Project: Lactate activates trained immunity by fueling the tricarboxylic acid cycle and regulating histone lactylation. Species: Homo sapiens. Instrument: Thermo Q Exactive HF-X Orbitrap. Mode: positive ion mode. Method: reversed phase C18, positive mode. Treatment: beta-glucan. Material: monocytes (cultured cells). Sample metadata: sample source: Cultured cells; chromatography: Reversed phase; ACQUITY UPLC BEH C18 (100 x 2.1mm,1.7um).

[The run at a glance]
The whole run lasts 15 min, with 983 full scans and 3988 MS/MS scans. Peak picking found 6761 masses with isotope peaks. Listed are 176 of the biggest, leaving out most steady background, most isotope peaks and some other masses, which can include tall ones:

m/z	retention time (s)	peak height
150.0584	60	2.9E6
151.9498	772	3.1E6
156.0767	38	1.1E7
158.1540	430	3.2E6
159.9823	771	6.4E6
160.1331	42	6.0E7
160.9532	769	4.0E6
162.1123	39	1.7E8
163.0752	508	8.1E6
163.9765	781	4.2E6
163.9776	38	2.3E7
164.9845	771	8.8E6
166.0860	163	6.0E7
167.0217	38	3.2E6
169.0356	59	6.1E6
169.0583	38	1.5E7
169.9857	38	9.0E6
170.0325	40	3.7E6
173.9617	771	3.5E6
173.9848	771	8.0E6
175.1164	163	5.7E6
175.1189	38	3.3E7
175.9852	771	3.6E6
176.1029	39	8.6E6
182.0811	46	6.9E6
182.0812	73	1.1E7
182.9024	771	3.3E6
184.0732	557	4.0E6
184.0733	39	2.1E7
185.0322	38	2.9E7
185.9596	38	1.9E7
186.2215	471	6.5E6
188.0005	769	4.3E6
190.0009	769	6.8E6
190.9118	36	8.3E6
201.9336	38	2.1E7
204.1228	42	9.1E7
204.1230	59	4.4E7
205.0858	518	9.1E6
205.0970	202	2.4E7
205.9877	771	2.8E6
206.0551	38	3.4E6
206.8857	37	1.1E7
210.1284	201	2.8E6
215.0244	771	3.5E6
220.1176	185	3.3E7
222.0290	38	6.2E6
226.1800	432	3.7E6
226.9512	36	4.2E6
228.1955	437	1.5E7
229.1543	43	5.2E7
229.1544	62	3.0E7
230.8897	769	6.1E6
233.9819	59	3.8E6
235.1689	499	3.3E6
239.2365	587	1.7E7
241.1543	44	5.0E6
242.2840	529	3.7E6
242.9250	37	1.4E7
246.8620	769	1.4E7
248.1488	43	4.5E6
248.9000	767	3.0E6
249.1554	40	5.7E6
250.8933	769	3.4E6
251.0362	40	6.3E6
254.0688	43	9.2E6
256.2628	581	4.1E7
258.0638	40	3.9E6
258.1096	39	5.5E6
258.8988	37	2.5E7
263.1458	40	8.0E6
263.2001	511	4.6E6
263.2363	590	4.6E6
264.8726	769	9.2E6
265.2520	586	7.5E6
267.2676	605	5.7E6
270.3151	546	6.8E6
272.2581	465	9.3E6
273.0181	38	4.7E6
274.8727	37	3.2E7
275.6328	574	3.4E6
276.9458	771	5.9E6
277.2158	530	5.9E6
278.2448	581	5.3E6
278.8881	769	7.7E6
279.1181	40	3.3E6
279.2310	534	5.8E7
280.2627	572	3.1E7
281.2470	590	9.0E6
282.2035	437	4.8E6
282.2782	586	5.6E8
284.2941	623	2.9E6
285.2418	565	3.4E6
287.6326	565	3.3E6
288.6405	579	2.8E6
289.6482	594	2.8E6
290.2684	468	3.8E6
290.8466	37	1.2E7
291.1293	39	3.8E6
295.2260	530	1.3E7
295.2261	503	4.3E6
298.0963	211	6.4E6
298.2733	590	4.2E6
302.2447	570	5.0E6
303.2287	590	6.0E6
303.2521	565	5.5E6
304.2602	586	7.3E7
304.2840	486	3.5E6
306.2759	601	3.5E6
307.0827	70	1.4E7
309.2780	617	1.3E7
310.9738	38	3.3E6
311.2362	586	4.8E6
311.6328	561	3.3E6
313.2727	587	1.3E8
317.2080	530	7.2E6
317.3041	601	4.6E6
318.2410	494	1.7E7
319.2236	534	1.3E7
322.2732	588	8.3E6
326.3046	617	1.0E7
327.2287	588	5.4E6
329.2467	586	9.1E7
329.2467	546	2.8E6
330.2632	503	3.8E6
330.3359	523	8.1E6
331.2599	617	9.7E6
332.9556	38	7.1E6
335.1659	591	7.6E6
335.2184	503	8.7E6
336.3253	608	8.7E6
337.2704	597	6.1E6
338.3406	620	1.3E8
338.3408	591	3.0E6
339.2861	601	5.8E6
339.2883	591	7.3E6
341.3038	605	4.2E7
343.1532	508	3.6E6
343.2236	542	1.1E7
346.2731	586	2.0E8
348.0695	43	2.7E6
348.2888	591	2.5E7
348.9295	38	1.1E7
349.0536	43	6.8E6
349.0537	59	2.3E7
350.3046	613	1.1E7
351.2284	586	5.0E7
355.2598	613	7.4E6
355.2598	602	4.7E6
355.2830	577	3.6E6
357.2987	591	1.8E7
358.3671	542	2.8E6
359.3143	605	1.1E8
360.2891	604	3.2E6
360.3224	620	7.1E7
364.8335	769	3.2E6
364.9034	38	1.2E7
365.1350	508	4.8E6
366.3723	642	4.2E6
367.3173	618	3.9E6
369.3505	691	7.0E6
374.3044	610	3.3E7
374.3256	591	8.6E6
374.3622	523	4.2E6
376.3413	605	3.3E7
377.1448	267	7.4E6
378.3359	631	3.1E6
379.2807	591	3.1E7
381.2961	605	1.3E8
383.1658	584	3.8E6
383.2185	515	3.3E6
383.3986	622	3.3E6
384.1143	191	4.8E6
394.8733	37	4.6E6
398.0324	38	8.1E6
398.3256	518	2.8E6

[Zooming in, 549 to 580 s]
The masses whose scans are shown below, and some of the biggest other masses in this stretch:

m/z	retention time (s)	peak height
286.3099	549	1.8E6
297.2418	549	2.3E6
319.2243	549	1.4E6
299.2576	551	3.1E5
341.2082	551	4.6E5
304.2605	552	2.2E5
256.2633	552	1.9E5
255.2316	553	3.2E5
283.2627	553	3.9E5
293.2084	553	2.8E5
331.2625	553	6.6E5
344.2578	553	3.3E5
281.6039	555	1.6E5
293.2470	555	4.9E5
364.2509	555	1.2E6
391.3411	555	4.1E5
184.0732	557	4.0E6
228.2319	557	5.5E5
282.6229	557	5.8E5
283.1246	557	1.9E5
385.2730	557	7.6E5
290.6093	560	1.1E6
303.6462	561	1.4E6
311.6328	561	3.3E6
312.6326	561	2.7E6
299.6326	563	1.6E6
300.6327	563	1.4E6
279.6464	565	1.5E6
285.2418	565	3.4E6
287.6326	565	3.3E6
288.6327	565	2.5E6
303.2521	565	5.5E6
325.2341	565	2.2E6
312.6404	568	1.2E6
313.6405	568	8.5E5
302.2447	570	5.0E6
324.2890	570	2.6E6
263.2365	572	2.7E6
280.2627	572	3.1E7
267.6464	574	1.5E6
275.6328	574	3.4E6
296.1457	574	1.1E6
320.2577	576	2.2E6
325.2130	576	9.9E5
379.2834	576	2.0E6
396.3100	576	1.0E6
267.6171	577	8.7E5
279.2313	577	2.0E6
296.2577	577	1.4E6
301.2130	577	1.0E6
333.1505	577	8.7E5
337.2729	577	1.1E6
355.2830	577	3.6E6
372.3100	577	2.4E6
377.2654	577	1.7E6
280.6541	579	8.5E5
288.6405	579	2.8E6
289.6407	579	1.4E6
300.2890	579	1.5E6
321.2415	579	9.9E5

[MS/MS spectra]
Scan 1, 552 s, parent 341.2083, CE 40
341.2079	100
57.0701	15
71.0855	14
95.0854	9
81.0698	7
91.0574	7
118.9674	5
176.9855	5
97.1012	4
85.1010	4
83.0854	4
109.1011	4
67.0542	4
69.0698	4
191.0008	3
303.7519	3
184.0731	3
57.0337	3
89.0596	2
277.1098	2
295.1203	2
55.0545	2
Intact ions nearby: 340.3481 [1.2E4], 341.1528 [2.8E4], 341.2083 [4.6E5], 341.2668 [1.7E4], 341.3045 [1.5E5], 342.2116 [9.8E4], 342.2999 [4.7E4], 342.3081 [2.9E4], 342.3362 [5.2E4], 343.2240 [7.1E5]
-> Ion formula C20H30NaO3+; adduct and structure open. This ion alone may not settle the call. Estimated probability 0.97.
Peak formulas, by exact mass: 55.0545 C4H7+; 57.0337 C3H5O+; 57.0701 C4H9+; 67.0542 C5H7+; 69.0698 C5H9+; 71.0855 C5H11+; 81.0698 C6H9+; 83.0854 C6H11+; 85.1010 C6H13+; 95.0854 C7H11+; 97.1012 C7H13+; 109.1011 C8H13+; 341.2079 C20H30NaO3+ (precursor)

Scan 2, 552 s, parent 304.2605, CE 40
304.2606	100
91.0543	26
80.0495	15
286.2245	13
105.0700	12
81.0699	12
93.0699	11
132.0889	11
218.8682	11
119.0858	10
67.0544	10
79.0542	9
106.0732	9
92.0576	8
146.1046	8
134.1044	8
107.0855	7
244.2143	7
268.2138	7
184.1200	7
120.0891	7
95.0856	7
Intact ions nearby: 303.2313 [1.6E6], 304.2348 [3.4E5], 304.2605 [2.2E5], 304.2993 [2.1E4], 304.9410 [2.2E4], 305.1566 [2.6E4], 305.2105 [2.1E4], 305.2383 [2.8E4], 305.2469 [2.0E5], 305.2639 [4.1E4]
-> Small ions: 95.0856 C7H11+, 93.0699 C7H9+, 91.0543 C7H7+, 81.0699 C6H9+, 80.0495 C5H6N+, 79.0542 C6H7+, 67.0544 C5H7+. Often a marker: 91.0543 (benzyl or tropylium); isomers are possible. The spectrum may be mixed.

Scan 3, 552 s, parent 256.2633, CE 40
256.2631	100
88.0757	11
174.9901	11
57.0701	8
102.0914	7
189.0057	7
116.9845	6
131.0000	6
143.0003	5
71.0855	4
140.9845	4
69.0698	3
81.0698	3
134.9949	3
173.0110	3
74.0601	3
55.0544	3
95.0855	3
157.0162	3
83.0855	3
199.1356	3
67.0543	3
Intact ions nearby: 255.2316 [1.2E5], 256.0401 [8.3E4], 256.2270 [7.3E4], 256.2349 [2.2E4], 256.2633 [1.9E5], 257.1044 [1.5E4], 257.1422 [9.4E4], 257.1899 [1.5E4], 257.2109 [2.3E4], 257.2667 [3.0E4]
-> Tentatively Palmitamide, CCCCCCCCCCCCCCCC(N)=O or a related isomer (C16H33NO, [M+H]+). The spectrum may be mixed.

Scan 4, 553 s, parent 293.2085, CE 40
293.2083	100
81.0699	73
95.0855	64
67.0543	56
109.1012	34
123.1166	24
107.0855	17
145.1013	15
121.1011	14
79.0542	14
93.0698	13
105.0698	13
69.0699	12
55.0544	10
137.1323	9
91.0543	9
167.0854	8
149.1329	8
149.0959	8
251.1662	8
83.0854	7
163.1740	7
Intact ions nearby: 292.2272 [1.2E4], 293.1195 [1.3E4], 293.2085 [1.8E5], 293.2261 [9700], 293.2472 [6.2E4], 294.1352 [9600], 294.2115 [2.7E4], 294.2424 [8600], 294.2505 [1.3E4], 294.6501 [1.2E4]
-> Small ions: 137.1323 C10H17+, 123.1166 C9H15+, 109.1012 C8H13+, 95.0855 C7H11+, 93.0698 C7H9+, 91.0543 C7H7+, 83.0854 C6H11+, 81.0699 C6H9+, 79.0542 C6H7+, 69.0699 C5H9+, 67.0543 C5H7+, 55.0544 C4H7+. Tentative formulas, best first: C16H30NaO3+, score 0.14.

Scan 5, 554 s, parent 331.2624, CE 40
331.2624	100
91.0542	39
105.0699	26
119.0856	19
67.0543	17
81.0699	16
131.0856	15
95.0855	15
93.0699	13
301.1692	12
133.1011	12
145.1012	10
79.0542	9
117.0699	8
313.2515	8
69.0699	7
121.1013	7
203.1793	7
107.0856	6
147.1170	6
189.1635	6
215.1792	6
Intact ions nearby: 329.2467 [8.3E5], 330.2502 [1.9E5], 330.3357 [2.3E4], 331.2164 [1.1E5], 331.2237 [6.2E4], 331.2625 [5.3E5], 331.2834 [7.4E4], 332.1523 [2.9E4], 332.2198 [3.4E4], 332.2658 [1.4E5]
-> C22H35O2+; most likely C22H34O2 as [M+H]+. No structure assigned. Estimated probability 0.79. Likely class: Fatty Acyls.
Peak formulas, by exact mass: 67.0543 C5H7+; 69.0699 C5H9+; 79.0542 C6H7+; 81.0699 C6H9+; 91.0542 C7H7+; 93.0699 C7H9+; 95.0855 C7H11+; 105.0699 C8H9+; 107.0856 C8H11+; 117.0699 C9H9+; 119.0856 C9H11+; 121.1013 C9H13+; 131.0856 C10H11+; 133.1011 C10H13+ loss of C12H22O2; 145.1012 C11H13+ loss of C11H22O2; 147.1170 C11H15+ loss of C11H20O2; 189.1635 C14H21+ loss of C8H14O2; 203.1793 C15H23+ loss of C7H12O2; 215.1792 C16H23+ loss of C6H12O2; 313.2515 C22H33O+ loss of H2O; 331.2624 C22H35O2+ (precursor)

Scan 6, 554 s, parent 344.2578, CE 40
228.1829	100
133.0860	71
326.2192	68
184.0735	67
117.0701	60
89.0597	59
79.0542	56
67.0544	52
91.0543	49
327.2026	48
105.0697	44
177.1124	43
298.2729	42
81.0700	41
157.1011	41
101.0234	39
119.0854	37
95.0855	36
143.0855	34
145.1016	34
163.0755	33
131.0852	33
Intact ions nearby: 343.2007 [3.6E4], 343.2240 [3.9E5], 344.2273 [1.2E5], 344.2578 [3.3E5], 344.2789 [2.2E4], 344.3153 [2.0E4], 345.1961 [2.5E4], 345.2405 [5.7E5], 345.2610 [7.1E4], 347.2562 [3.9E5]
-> Small ions: 157.1011 C12H13+, 145.1016 C11H13+, 143.0855 C11H11+, 133.0860 C6H13O3+, 131.0852 C10H11+, 119.0854 C9H11+, 117.0701 C9H9+, 105.0697 C8H9+, 101.0234 C4H5O3+, 95.0855 C7H11+, 91.0543 C7H7+, 89.0597 C4H9O2+, 81.0700 C6H9+, 79.0542 C6H7+, 67.0544 C5H7+. Often a marker: 133.0860 (polyethylene glycol unit), 91.0543 (benzyl or tropylium), 89.0597 (polyethylene glycol unit); isomers are possible.

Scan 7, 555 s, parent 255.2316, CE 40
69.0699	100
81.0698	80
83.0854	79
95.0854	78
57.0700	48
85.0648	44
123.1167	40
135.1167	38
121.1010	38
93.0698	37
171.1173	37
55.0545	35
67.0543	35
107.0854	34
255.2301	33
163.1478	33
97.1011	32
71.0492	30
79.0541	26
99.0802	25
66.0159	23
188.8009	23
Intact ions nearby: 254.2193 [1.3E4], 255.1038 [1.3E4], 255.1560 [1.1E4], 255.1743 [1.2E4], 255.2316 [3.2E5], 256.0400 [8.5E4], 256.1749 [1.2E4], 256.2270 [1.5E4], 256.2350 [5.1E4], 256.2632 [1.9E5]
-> Ion formula C16H31O2+; adduct and structure open. Estimated probability 1.00.
Peak formulas, by exact mass: 55.0545 C4H7+; 57.0700 C4H9+ loss of C12H22O2; 67.0543 C5H7+ loss of C11H24O2; 69.0699 C5H9+ loss of C11H22O2; 71.0492 C4H7O+ loss of C12H24O; 79.0541 C6H7+; 81.0698 C6H9+ loss of C10H22O2; 83.0854 C6H11+ loss of C10H20O2; 85.0648 C5H9O+ loss of C11H22O; 93.0698 C7H9+; 95.0854 C7H11+ loss of C9H20O2; 97.1011 C7H13+ loss of C9H18O2; 99.0802 C6H11O+ loss of C10H20O; 107.0854 C8H11+; 121.1010 C9H13+; 123.1167 C9H15+ loss of C7H16O2; 135.1167 C10H15+; 255.2301 C16H31O2+ (precursor)

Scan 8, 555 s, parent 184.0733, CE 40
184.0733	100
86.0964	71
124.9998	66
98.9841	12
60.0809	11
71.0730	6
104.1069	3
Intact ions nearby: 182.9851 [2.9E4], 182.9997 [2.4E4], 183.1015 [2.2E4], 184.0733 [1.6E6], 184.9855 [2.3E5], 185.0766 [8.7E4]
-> Ion formula C5H15NO4P+; adduct and structure open. Estimated probability 1.00.
Peak formulas, by exact mass: 60.0809 C3H10N+ loss of C2H5O4P; 86.0964 C5H12N+ loss of H3PO4; 98.9841 H4O4P+ loss of C5H11N; 104.1069 C5H14NO+ loss of HPO3; 124.9998 C2H6O4P+ loss of C3H9N; 184.0733 C5H15NO4P+ (precursor)

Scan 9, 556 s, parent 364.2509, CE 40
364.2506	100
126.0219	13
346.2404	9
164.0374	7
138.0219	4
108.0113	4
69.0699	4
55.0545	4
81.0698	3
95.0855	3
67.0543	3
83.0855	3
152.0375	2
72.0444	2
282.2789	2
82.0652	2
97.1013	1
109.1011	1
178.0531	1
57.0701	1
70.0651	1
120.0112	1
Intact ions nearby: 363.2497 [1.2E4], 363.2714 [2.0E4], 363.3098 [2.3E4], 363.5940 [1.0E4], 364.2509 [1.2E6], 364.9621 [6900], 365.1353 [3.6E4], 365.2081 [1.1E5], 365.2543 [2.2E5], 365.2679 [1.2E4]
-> C18H38NO4S+; most likely C18H37NO4S as [M+H]+. No structure assigned. Estimated probability 0.84. Likely class: Organic sulfonic acids and derivatives.
Chance of each structure for C18H37NO4S [M+H]+: CCCCCCCCCCCCCCC(=O)CNCCS(=O)(=O)O (in silico) (21%); something else (79%)
Peak formulas, by exact mass: 55.0545 C4H7+; 57.0701 C4H9+; 67.0543 C5H7+; 69.0699 C5H9+; 70.0651 C4H8N+; 72.0444 C3H6NO+; 81.0698 C6H9+; 82.0652 C5H8N+; 83.0855 C6H11+; 95.0855 C7H11+; 97.1013 C7H13+; 108.0113 C2H6NO2S+; 109.1011 C8H13+; 120.0112 C3H6NO2S+; 126.0219 C2H8NO3S+; 138.0219 C3H8NO3S+; 152.0375 C4H10NO3S+; 164.0374 C5H10NO3S+; 178.0531 C6H12NO3S+ loss of C12H26O; 282.2789 C18H36NO+ loss of H2O3S; 346.2404 C18H36NO3S+ loss of H2O; 364.2506 C18H38NO4S+ (precursor)

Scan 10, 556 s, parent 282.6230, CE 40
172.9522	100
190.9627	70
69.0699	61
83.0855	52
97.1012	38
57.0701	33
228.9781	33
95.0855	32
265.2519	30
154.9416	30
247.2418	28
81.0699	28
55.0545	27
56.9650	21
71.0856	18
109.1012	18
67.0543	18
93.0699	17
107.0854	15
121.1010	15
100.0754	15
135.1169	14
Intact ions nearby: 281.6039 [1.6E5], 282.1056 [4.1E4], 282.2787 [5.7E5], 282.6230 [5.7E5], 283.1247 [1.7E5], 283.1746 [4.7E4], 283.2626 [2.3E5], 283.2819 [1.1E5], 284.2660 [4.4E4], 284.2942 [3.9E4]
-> Small ions: 81.0699 C6H9+, 71.0856 C5H11+, 69.0699 C5H9+, 67.0543 C5H7+, 57.0701 C4H9+, 55.0545 C4H7+. The spectrum may be mixed.

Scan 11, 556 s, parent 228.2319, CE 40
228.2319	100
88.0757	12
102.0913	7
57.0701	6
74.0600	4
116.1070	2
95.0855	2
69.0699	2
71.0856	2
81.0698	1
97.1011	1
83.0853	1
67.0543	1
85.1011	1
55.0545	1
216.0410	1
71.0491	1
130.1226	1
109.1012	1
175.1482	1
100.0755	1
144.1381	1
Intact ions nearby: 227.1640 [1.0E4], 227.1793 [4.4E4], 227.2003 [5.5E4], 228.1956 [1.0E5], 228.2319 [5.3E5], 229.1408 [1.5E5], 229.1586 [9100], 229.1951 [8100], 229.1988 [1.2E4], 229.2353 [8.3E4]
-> [M+H]+ of C14H29NO: Tetradecanamide, CCCCCCCCCCCCCC(N)=O, or an isomer much like it. Estimated probability 0.93. Likely class: Fatty Acyls.
Peak formulas, by exact mass: 55.0545 C4H7+ loss of C10H23NO; 57.0701 C4H9+ loss of C10H21NO; 67.0543 C5H7+; 69.0699 C5H9+ loss of C9H21NO; 71.0491 C4H7O+ loss of C10H23N; 71.0856 C5H11+ loss of C9H19NO; 74.0600 C3H8NO+ loss of C11H22; 81.0698 C6H9+; 83.0853 C6H11+ loss of C8H19NO; 85.1011 C6H13+ loss of C8H17NO; 88.0757 C4H10NO+ loss of C10H20; 95.0855 C7H11+; 97.1011 C7H13+ loss of C7H17NO; 100.0755 C5H10NO+ loss of C9H20; 102.0913 C5H12NO+ loss of C9H18; 109.1012 C8H13+; 116.1070 C6H14NO+ loss of C8H16; 130.1226 C7H16NO+ loss of C7H14; 144.1381 C8H18NO+ loss of C6H12; 228.2319 C14H30NO+ (precursor)

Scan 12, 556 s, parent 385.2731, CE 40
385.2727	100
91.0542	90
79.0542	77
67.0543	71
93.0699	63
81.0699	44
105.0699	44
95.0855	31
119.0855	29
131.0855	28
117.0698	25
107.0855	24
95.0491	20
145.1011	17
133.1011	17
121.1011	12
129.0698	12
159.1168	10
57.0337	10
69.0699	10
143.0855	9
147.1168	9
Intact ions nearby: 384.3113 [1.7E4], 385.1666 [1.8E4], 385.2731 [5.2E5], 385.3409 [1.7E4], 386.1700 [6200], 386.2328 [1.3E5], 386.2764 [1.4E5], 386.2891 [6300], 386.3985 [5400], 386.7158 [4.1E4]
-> Ion formula C25H37O3+; adduct and structure open. Estimated probability 0.99.
Peak formulas, by exact mass: 57.0337 C3H5O+; 67.0543 C5H7+; 69.0699 C5H9+; 79.0542 C6H7+; 81.0699 C6H9+; 91.0542 C7H7+; 93.0699 C7H9+; 95.0491 C6H7O+; 95.0855 C7H11+; 105.0699 C8H9+; 107.0855 C8H11+; 117.0698 C9H9+; 119.0855 C9H11+; 121.1011 C9H13+; 129.0698 C10H9+; 131.0855 C10H11+; 133.1011 C10H13+; 143.0855 C11H11+; 145.1011 C11H13+; 147.1168 C11H15+; 159.1168 C12H15+; 385.2727 C25H37O3+ (precursor)

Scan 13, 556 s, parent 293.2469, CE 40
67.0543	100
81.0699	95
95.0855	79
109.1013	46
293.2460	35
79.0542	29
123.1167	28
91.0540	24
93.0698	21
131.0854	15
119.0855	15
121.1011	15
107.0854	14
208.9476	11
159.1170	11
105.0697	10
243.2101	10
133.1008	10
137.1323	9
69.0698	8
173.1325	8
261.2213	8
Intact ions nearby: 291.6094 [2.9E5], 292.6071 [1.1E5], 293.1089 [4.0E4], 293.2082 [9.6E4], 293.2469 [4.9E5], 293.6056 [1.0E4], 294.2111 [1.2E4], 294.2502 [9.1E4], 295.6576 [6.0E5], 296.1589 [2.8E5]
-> Ion formula C19H33O2+; adduct and structure open. Estimated probability 1.00. Likely class: Fatty Acyls.
Peak formulas, by exact mass: 67.0543 C5H7+; 69.0698 C5H9+; 79.0542 C6H7+; 81.0699 C6H9+; 91.0540 C7H7+; 93.0698 C7H9+; 95.0855 C7H11+ loss of C12H22O2; 105.0697 C8H9+ loss of C11H24O2; 107.0854 C8H11+ loss of C11H22O2; 109.1013 C8H13+ loss of C11H20O2; 119.0855 C9H11+ loss of C10H22O2; 121.1011 C9H13+ loss of C10H20O2; 123.1167 C9H15+ loss of C10H18O2; 131.0854 C10H11+; 133.1008 C10H13+ loss of C9H20O2; 137.1323 C10H17+ loss of C9H16O2; 159.1170 C12H15+; 243.2101 C18H27+; 261.2213 C18H29O+ loss of CH4O; 293.2460 C19H33O2+ (precursor)

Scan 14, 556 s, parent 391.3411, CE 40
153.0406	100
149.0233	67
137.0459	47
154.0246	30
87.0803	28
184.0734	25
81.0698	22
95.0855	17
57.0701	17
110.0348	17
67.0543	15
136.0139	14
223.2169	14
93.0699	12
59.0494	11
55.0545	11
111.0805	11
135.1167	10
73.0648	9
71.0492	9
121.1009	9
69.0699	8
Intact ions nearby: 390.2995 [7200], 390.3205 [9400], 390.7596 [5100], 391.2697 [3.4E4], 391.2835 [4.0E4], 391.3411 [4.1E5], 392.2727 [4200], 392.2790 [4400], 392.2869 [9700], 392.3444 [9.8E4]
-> Ion formula probably C22H47O5+. The call may need more than this one scan.

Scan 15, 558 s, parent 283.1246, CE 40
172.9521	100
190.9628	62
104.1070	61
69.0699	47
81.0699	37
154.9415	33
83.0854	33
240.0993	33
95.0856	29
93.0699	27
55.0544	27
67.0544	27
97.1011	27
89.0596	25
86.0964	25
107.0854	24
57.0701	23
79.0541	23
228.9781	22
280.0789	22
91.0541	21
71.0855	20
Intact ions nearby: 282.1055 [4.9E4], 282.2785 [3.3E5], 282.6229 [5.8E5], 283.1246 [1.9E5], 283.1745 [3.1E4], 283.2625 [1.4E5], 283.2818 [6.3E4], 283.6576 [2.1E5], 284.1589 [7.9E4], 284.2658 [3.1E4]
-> Small ions: 104.1070 C5H14NO+, 97.1011 C7H13+, 95.0856 C7H11+, 93.0699 C7H9+, 91.0541 C7H7+, 89.0596 C4H9O2+, 86.0964 C5H12N+, 83.0854 C6H11+, 81.0699 C6H9+, 79.0541 C6H7+, 71.0855 C5H11+, 69.0699 C5H9+, 67.0544 C5H7+, 57.0701 C4H9+, 55.0544 C4H7+. Often a marker: 104.1070 (choline), 91.0541 (benzyl or tropylium), 89.0596 (polyethylene glycol unit); isomers are possible. The spectrum may be mixed.

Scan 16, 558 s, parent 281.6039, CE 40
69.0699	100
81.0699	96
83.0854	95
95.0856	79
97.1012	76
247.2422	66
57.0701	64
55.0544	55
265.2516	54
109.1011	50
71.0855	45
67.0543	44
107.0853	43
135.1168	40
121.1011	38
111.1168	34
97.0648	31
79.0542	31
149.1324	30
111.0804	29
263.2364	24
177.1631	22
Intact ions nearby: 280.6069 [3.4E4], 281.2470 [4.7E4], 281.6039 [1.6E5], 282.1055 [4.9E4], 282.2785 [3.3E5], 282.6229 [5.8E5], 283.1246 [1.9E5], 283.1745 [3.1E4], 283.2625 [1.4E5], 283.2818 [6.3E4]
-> Small ions: 81.0699 C6H9+, 79.0542 C6H7+, 71.0855 C5H11+, 69.0699 C5H9+, 67.0543 C5H7+, 57.0701 C4H9+, 55.0544 C4H7+. The spectrum may be mixed.

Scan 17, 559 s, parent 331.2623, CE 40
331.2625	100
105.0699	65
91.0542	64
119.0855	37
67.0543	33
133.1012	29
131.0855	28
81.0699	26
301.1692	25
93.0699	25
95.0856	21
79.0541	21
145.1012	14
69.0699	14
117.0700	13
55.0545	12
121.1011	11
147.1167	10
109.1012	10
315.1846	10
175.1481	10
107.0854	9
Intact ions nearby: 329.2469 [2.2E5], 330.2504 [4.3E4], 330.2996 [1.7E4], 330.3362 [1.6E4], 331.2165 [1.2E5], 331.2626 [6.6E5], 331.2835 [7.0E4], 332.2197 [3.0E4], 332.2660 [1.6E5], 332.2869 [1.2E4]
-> C22H35O2+; most likely C22H34O2 as [M+H]+. No structure assigned. Estimated probability 0.79. Likely class: Fatty Acyls.
Peak formulas, by exact mass: 55.0545 C4H7+; 67.0543 C5H7+; 69.0699 C5H9+; 79.0541 C6H7+; 81.0699 C6H9+; 91.0542 C7H7+; 93.0699 C7H9+; 95.0856 C7H11+; 105.0699 C8H9+; 107.0854 C8H11+; 109.1012 C8H13+; 117.0700 C9H9+; 119.0855 C9H11+; 121.1011 C9H13+; 131.0855 C10H11+; 133.1012 C10H13+ loss of C12H22O2; 145.1012 C11H13+ loss of C11H22O2; 147.1167 C11H15+ loss of C11H20O2; 175.1481 C13H19+ loss of C9H16O2; 331.2625 C22H35O2+ (precursor)

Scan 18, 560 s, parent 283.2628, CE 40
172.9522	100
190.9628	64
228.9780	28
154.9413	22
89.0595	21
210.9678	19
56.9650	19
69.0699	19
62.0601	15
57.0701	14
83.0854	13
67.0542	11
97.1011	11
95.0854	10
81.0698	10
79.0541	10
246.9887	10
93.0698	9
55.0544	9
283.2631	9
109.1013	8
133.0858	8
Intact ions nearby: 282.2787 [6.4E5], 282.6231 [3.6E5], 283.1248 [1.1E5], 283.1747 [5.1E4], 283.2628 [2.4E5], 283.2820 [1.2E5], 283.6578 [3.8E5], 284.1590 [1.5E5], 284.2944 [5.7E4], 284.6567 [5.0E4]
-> Ion formula probably C18H35O2+. Some main peaks are unassigned, so the spectrum may be mixed. The spectrum may be mixed.

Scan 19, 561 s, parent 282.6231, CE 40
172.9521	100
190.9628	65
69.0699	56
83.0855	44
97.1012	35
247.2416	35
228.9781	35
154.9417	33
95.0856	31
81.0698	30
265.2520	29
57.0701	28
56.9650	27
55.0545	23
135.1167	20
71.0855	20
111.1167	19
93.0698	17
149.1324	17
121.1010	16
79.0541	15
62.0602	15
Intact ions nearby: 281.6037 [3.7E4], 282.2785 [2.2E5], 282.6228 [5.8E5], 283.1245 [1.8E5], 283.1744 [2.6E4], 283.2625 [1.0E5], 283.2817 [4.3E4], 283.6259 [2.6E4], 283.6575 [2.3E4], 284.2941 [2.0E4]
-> Small ions: 81.0698 C6H9+, 79.0541 C6H7+, 71.0855 C5H11+, 69.0699 C5H9+, 62.0602 C2H8NO+, 57.0701 C4H9+, 55.0545 C4H7+. The spectrum may be mixed.

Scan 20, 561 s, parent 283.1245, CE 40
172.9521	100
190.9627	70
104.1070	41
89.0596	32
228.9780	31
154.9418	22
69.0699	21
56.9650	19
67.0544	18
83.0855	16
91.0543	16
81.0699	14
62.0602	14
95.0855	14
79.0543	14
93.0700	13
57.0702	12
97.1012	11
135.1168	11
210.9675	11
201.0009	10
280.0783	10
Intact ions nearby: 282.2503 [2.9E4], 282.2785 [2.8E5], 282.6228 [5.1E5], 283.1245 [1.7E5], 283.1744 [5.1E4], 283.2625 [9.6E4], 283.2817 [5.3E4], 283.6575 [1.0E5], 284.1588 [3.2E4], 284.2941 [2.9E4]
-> Small ions: 104.1070 C5H14NO+, 97.1012 C7H13+, 95.0855 C7H11+, 93.0700 C7H9+, 91.0543 C7H7+, 89.0596 C4H9O2+, 83.0855 C6H11+, 81.0699 C6H9+, 79.0543 C6H7+, 69.0699 C5H9+, 67.0544 C5H7+, 62.0602 C2H8NO+, 57.0702 C4H9+. Often a marker: 104.1070 (choline), 91.0543 (benzyl or tropylium), 89.0596 (polyethylene glycol unit); isomers are possible. The spectrum may be mixed.

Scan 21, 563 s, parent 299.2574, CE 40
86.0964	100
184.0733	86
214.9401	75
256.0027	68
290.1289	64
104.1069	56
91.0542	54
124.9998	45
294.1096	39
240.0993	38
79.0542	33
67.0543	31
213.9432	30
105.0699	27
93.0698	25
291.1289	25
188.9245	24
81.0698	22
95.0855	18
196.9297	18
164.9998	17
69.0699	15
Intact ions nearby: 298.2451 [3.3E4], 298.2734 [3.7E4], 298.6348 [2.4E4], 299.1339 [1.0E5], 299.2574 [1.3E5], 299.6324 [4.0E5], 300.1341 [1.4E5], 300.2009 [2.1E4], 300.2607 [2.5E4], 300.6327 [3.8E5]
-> Small ions: 95.0855 C7H11+, 93.0698 C7H9+, 91.0542 C7H7+, 86.0964 C5H12N+, 81.0698 C6H9+, 79.0542 C6H7+, 69.0699 C5H9+, 67.0543 C5H7+. Often a marker: 91.0542 (benzyl or tropylium); isomers are possible. The spectrum may be mixed.

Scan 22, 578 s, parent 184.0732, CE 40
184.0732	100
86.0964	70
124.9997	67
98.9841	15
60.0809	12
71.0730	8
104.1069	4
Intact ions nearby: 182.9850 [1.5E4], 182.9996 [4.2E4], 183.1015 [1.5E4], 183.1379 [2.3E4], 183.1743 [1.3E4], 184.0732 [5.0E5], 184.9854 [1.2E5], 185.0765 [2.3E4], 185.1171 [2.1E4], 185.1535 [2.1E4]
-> Ion formula C5H15NO4P+; adduct and structure open. Estimated probability 1.00.
Peak formulas, by exact mass: 60.0809 C3H10N+ loss of C2H5O4P; 86.0964 C5H12N+ loss of H3PO4; 98.9841 H4O4P+ loss of C5H11N; 104.1069 C5H14NO+ loss of HPO3; 124.9997 C2H6O4P+ loss of C3H9N; 184.0732 C5H15NO4P+ (precursor)

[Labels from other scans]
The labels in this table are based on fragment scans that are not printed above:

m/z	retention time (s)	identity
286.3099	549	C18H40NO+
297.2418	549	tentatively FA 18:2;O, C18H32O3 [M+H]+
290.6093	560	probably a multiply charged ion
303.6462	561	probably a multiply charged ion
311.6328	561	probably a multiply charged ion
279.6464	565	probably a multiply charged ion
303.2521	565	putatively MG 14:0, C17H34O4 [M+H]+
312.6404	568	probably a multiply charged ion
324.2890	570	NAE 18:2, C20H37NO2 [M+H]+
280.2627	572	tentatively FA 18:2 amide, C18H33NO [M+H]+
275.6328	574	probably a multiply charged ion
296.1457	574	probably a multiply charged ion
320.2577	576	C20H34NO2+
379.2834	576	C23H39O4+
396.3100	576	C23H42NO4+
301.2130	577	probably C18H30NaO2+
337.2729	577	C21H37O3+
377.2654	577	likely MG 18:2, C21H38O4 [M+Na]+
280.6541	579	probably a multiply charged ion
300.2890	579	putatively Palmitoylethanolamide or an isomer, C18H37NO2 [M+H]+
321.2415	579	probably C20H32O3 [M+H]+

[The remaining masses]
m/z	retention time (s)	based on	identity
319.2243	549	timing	probably [M+Na]+ of the molecule that gives 297.2418 (tentatively FA 18:2;O)
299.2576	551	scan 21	unknown
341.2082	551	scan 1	probably C20H30NaO3+
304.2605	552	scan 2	unknown
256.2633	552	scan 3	tentatively Palmitamide or an isomer, C16H33NO [M+H]+ (the spectrum may be mixed), usually a lab contaminant
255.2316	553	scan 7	C16H31O2+
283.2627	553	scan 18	tentatively C18H35O2+ (the spectrum may be mixed)
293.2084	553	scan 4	unknown
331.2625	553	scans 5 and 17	probably C22H34O2 [M+H]+
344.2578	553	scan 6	unknown
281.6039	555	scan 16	unknown
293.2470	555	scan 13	C19H33O2+
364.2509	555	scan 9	probably C18H37NO4S [M+H]+
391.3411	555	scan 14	tentatively C22H47O5+
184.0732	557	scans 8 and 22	C5H15NO4P+
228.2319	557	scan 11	Tetradecanamide or an isomer, C14H29NO [M+H]+, usually a lab contaminant
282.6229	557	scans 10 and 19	unknown
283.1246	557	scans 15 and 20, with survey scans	probably an isotope peak of 282.6229
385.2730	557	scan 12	C25H37O3+
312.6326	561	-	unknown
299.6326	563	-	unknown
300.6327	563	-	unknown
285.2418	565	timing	probably [M+H-H2O]+ of the molecule that gives 303.2521 (putatively MG 14:0)
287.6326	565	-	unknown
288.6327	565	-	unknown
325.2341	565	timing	probably [M+Na]+ of the molecule that gives 303.2521 (putatively MG 14:0)
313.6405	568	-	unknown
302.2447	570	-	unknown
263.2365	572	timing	probably [M+H-NH3]+ of the molecule that gives 280.2627 (tentatively FA 18:2 amide)
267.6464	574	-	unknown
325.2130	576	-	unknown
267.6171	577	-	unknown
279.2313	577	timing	probably [M+H]+ of the molecule that gives 301.2130 (C18H30O2)
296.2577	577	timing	probably [M+NH4]+ of the molecule that gives 301.2130 (C18H30O2)
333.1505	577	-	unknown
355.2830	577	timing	probably [M+H]+ of the molecule that gives 377.2654 (likely MG 18:2)
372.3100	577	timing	probably [M+NH4]+ of the molecule that gives 377.2654 (likely MG 18:2)
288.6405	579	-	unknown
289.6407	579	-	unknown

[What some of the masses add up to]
- At 549 s, 2 masses probably come from one molecule, tentatively FA 18:2;O (C18H32O3): 297.2418 [M+H]+ and 319.2243 [M+Na]+.
- At 565 s, 3 masses probably come from one molecule, putatively MG 14:0 (C17H34O4): 303.2521 [M+H]+, 325.2341 [M+Na]+ and 285.2418 [M+H-H2O]+.
- At 572 s, 2 masses probably come from one molecule, tentatively FA 18:2 amide (C18H33NO): 280.2627 [M+H]+ and 263.2365 [M+H-NH3]+.
- At 577 s, 3 masses probably come from one molecule, likely MG 18:2 (C21H38O4): 377.2654 [M+Na]+, 355.2830 [M+H]+ and 372.3100 [M+NH4]+.
- At 577 s, 3 masses probably come from one molecule, C18H30O2: 301.2130 [M+Na]+, 279.2313 [M+H]+ and 296.2577 [M+NH4]+.